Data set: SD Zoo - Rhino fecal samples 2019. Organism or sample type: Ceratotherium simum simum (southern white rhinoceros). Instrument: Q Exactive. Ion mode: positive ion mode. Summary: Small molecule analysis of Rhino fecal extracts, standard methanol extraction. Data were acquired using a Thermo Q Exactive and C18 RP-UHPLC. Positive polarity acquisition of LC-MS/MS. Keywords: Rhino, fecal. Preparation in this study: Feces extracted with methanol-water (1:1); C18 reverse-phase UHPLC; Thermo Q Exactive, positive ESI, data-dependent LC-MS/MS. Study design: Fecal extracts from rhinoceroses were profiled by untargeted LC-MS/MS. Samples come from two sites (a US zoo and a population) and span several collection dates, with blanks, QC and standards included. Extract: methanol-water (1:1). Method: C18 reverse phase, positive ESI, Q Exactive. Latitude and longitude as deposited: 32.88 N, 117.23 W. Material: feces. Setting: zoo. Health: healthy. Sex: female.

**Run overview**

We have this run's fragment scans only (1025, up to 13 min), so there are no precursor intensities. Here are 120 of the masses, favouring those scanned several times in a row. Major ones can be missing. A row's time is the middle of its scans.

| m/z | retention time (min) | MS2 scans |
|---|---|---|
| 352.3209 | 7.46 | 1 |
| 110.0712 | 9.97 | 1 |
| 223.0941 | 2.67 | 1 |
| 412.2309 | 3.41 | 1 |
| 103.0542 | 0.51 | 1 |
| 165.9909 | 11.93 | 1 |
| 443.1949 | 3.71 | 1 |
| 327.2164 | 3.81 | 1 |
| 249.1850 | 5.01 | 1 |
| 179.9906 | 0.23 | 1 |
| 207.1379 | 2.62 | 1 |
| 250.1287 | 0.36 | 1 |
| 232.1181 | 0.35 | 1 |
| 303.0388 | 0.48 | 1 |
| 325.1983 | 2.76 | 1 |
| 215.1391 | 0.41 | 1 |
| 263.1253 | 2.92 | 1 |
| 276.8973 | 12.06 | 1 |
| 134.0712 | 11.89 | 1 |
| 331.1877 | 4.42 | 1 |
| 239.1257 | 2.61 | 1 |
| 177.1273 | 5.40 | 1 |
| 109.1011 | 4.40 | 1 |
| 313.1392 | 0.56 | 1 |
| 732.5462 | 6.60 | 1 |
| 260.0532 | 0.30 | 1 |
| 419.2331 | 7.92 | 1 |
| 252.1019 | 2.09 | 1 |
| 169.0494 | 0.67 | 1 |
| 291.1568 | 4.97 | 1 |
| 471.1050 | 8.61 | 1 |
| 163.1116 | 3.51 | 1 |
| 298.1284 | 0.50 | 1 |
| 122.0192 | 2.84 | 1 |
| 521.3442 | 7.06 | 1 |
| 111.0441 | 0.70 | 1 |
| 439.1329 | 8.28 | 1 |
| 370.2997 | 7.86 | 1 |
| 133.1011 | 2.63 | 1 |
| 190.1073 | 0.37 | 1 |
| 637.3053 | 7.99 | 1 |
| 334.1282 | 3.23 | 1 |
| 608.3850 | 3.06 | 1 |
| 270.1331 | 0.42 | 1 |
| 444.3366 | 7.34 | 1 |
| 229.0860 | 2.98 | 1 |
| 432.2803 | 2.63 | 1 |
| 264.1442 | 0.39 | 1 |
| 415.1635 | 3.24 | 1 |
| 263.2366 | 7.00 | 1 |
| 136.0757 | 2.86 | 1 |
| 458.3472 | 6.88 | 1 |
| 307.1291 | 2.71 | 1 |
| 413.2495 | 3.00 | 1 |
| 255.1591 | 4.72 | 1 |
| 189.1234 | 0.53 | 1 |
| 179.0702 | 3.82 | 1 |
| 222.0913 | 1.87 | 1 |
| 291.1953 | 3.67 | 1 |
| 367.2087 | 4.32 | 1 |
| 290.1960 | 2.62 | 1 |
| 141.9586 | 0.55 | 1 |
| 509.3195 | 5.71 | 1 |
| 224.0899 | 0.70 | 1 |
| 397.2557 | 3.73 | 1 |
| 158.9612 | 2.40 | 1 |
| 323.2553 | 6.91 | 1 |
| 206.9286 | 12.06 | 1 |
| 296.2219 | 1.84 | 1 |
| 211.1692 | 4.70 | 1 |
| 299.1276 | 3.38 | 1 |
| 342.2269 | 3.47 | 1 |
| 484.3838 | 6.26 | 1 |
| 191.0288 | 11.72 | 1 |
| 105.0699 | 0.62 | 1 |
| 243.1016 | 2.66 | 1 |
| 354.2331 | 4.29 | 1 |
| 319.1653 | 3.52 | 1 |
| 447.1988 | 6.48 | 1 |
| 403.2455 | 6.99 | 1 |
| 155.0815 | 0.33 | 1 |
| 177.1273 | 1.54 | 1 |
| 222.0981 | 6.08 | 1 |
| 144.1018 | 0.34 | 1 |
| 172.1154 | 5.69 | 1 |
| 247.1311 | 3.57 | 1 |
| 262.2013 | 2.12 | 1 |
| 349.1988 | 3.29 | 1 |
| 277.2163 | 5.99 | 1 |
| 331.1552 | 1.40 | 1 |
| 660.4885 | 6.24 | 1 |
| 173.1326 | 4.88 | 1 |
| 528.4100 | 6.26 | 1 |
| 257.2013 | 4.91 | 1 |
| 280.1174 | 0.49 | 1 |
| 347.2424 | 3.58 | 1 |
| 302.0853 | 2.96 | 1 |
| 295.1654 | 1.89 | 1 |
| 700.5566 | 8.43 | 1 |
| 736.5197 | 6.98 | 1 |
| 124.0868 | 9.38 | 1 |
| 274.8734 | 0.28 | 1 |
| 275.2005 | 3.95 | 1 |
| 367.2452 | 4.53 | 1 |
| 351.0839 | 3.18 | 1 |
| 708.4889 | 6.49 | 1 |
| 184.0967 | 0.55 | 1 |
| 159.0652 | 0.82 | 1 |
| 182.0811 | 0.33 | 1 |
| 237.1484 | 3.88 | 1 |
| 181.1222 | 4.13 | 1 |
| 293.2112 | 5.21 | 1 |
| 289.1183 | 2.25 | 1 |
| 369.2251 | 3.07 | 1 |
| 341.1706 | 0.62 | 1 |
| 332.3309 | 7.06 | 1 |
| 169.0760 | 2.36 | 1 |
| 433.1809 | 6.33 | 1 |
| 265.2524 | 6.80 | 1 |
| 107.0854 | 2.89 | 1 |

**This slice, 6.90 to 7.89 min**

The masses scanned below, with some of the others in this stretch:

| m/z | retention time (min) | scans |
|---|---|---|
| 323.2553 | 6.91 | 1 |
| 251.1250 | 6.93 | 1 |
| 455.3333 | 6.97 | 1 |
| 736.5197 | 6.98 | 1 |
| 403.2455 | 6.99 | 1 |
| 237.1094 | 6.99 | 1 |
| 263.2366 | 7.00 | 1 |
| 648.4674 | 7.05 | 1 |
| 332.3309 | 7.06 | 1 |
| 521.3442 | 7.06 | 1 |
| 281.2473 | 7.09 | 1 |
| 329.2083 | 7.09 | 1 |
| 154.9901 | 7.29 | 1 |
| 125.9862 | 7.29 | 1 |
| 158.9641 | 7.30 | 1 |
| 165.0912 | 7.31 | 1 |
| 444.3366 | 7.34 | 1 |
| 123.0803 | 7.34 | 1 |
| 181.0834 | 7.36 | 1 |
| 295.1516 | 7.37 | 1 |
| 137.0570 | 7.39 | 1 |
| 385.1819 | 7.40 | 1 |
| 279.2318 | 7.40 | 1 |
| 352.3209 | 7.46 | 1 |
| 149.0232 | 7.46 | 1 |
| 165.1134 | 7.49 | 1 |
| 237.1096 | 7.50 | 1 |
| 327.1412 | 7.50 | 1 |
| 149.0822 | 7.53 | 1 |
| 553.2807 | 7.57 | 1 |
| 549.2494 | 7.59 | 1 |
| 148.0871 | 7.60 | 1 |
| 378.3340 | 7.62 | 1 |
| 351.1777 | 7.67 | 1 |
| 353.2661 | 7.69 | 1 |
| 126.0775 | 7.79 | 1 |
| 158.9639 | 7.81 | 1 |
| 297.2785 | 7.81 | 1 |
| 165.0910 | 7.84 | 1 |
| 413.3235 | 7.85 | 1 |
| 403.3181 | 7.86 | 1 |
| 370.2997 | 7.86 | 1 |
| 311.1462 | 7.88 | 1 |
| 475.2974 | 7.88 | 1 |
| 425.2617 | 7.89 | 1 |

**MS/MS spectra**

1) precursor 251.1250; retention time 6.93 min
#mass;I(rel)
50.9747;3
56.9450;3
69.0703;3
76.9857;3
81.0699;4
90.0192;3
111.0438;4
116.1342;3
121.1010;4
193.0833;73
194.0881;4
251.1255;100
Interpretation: C12H20NaO4+; most likely C12H20O4 as [M+Na]+. No structure assigned.
Annotated peaks: m/z 251.1255 precursor | m/z 193.0833 C9H14NaO3+ | m/z 121.1010 C9H13+ | m/z 111.0438 C6H7O2+ | m/z 81.0699 C6H9+ | m/z 69.0703 C5H9+

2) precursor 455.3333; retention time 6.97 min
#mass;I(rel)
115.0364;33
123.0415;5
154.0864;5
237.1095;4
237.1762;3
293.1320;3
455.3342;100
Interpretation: Ion formula probably C24H48NaO6+. A better scan would help confirm this.
Annotated peaks: m/z 455.3342 precursor | m/z 123.0415 C5H8NaO2+ | m/z 115.0364 C3H8NaO3+

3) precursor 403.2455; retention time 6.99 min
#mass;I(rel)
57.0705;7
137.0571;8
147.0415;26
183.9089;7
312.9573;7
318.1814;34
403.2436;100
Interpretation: Unknown.

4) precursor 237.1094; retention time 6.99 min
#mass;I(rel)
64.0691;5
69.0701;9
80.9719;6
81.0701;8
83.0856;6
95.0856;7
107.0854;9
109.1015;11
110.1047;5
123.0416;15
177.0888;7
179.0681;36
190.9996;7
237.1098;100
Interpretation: Ion formula probably C11H18NaO4+.
Possible structures for C11H18O4 [M+Na]+ (probability): diethyl 2-[(E)-but-2-en-2-yl]propanedioate, CC=C(C)C(C(=O)OCC)C(=O)OCC: 0.09 | CCC1OC(C)(C)OC2CC(=O)OC12C (in silico): 0.04 | not listed: 0.87
Annotated peaks: m/z 237.1098 precursor | m/z 179.0681 C8H12NaO3+ | m/z 177.0888 C9H14NaO2+ | m/z 123.0416 C5H8NaO2+ | m/z 109.1015 C8H13+ | m/z 107.0854 C8H11+ | m/z 95.0856 C7H11+ | m/z 83.0856 C6H11+ | m/z 81.0701 C6H9+ | m/z 69.0701 C5H9+

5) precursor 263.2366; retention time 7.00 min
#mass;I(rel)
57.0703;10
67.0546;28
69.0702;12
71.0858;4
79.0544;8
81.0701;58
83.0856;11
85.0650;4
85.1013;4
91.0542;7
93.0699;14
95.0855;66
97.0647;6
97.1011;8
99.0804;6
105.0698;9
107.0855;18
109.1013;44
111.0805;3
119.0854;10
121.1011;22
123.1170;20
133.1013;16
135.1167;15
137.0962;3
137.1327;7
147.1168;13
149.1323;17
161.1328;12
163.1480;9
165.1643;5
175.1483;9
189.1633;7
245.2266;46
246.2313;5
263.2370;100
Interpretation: Ion formula C18H31O+; adduct and structure open. Likely class: Fatty Acyls.
Annotated peaks: m/z 263.2370 precursor | m/z 245.2266 C18H29+ | m/z 189.1633 C14H21+ | m/z 175.1483 C13H19+ | m/z 165.1643 C12H21+ | m/z 163.1480 C12H19+ | m/z 161.1328 C12H17+ | m/z 149.1323 C11H17+ | m/z 147.1168 C11H15+ | m/z 137.1327 C10H17+ | m/z 137.0962 C9H13O+ | m/z 135.1167 C10H15+ | m/z 133.1013 C10H13+ | m/z 123.1170 C9H15+ | m/z 121.1011 C9H13+ | m/z 119.0854 C9H11+ | m/z 111.0805 C7H11O+ | m/z 109.1013 C8H13+ | m/z 107.0855 C8H11+ | m/z 105.0698 C8H9+ | m/z 99.0804 C6H11O+ | m/z 97.1011 C7H13+ | m/z 97.0647 C6H9O+ | m/z 95.0855 C7H11+ | m/z 93.0699 C7H9+ | m/z 91.0542 C7H7+ | m/z 85.1013 C6H13+ | m/z 85.0650 C5H9O+ | m/z 83.0856 C6H11+ | m/z 81.0701 C6H9+ | m/z 79.0544 C6H7+ | m/z 71.0858 C5H11+ | m/z 69.0702 C5H9+ | m/z 67.0546 C5H7+ | m/z 57.0703 C4H9+

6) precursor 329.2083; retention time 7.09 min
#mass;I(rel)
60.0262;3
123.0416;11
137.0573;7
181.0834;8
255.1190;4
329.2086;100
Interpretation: Ion formula probably C19H30NaO3+.
Possible structures for C19H30O3 [M+Na]+ (probability): Dodecyl 4-hydroxybenzoate, CCCCCCCCCCCCOC(=O)c1ccc(O)cc1: 0.37 | undecyl 4-methoxybenzoate, CCCCCCCCCCCOC(=O)c1ccc(OC)cc1: 0.04 | not listed: 0.59
Annotated peaks: m/z 329.2086 precursor | m/z 181.0834 C8H14NaO3+ | m/z 137.0573 C6H10NaO2+ | m/z 123.0416 C5H8NaO2+

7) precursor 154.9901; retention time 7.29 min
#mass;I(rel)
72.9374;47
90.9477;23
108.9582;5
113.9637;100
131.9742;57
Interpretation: Reads as inorganic or metal-containing ion.

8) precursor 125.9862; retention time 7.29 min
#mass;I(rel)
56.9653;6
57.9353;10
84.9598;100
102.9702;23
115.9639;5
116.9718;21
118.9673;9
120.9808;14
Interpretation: Reads as inorganic or metal-containing ion.

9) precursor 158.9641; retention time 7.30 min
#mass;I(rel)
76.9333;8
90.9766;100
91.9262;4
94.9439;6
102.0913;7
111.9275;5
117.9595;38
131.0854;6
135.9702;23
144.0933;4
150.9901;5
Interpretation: Reads as salt cluster ion.

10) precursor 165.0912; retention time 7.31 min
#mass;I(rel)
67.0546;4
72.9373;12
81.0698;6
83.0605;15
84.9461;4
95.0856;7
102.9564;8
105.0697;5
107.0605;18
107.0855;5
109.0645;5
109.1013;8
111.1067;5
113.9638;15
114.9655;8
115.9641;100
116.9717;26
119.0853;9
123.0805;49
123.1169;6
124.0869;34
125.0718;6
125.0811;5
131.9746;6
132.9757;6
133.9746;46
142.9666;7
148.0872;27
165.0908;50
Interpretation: C10H13O2+; most likely C10H12O2 as [M+H]+. No structure assigned. Much of the strong signal is not assigned to this ion.

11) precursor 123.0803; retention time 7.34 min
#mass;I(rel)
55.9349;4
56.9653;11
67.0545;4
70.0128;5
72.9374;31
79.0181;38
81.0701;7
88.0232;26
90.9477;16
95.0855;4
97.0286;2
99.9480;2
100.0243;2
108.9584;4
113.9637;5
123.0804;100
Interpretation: C8H11O+; most likely C8H10O as [M+H]+. No structure assigned.

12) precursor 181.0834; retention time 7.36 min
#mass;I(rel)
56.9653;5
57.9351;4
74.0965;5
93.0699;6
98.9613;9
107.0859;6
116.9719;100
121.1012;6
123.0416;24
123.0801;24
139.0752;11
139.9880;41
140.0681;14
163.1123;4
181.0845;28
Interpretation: Ion formula probably C8H14NaO3+. Possibly formed in the source. Much of the strong signal is not assigned to this ion.

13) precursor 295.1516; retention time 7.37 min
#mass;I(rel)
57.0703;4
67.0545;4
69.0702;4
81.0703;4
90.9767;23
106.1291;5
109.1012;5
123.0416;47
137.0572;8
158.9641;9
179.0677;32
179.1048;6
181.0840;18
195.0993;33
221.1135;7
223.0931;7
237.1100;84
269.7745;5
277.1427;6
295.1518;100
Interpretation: Ion formula probably C14H24NaO5+.
Annotated peaks: m/z 295.1518 precursor | m/z 237.1100 C11H18NaO4+ | m/z 195.0993 C9H16NaO3+ | m/z 181.0840 C8H14NaO3+ | m/z 179.1048 C9H16NaO2+ | m/z 179.0677 C8H12NaO3+ | m/z 137.0572 C6H10NaO2+ | m/z 123.0416 C5H8NaO2+ | m/z 109.1012 C8H13+ | m/z 81.0703 C6H9+ | m/z 69.0702 C5H9+ | m/z 67.0545 C5H7+ | m/z 57.0703 C4H9+

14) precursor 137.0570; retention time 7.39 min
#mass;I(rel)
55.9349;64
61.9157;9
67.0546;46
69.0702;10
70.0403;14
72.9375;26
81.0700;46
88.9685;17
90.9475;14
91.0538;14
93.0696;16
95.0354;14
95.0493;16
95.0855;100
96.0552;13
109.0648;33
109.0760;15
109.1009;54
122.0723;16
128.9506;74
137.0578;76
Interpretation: Ion formula probably C6H10NaO2+. Possibly formed in the source.

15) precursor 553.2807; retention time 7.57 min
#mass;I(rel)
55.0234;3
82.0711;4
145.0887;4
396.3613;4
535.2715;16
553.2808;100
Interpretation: Mass differences fit H2O to 535.2715. Tentative formulas, best first: C33H37N4O4+ 0.13.

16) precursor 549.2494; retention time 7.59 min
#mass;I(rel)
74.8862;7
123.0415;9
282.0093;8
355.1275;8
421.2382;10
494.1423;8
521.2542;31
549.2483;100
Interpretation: Mass differences fit CO to 521.2542.

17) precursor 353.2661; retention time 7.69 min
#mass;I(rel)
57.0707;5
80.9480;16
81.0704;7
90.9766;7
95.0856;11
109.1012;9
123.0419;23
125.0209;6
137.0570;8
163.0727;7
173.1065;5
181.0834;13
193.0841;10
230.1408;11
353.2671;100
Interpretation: Small ions: 109.1012 C8H13+, 95.0856 C7H11+, 81.0704 C6H9+.

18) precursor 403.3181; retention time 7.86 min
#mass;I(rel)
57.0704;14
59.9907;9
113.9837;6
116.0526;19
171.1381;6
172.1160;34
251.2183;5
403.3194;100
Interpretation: Small ions: 171.1381 C10H19O2+, 57.0704 C4H9+.

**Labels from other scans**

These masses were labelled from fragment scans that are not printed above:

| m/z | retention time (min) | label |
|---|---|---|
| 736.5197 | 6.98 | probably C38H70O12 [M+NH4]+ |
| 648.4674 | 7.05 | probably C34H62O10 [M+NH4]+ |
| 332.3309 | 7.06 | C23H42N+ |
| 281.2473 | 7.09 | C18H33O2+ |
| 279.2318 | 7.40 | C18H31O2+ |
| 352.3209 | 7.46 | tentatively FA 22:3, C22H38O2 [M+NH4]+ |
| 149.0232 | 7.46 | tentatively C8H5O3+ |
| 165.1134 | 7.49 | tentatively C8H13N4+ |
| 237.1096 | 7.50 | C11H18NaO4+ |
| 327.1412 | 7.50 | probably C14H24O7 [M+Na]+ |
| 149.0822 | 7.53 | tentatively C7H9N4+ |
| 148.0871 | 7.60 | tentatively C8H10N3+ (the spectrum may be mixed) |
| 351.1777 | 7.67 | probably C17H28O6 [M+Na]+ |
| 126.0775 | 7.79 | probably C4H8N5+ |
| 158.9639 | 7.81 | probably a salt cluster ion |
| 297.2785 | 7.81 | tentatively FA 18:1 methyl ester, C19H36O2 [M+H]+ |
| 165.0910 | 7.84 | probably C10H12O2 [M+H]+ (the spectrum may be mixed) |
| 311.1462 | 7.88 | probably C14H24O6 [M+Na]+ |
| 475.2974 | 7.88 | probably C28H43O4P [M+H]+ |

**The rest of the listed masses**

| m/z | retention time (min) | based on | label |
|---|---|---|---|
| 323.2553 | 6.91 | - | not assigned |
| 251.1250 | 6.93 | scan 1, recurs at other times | probably C12H20O4 [M+Na]+ (perhaps background, or a peak's tail) |
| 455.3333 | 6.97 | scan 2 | tentatively C24H48NaO6+ |
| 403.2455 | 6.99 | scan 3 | not assigned |
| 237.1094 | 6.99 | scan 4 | tentatively C11H18NaO4+ |
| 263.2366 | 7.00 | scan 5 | C18H31O+ |
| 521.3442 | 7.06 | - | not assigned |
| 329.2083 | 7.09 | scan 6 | tentatively C19H30NaO3+ |
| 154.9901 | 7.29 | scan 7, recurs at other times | probably an inorganic or metal-containing ion (perhaps background, or a peak's tail) |
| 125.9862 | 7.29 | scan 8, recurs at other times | probably an inorganic or metal-containing ion (perhaps background, or a peak's tail) |
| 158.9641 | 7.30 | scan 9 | probably a salt cluster ion |
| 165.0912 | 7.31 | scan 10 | probably C10H12O2 [M+H]+ (the spectrum may be mixed) |
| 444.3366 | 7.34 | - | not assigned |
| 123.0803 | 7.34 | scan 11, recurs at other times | probably C8H10O [M+H]+ (perhaps background, or a peak's tail) |
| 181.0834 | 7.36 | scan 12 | tentatively C8H14NaO3+ (the spectrum may be mixed) |
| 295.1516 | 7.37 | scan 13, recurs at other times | tentatively C14H24NaO5+ (perhaps background, or a peak's tail) |
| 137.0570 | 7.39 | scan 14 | tentatively C6H10NaO2+ |
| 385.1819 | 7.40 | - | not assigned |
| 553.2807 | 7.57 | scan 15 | not assigned |
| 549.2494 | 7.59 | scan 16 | not assigned |
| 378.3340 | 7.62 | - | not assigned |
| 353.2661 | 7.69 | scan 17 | not assigned |
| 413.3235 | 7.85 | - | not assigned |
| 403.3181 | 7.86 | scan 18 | not assigned |
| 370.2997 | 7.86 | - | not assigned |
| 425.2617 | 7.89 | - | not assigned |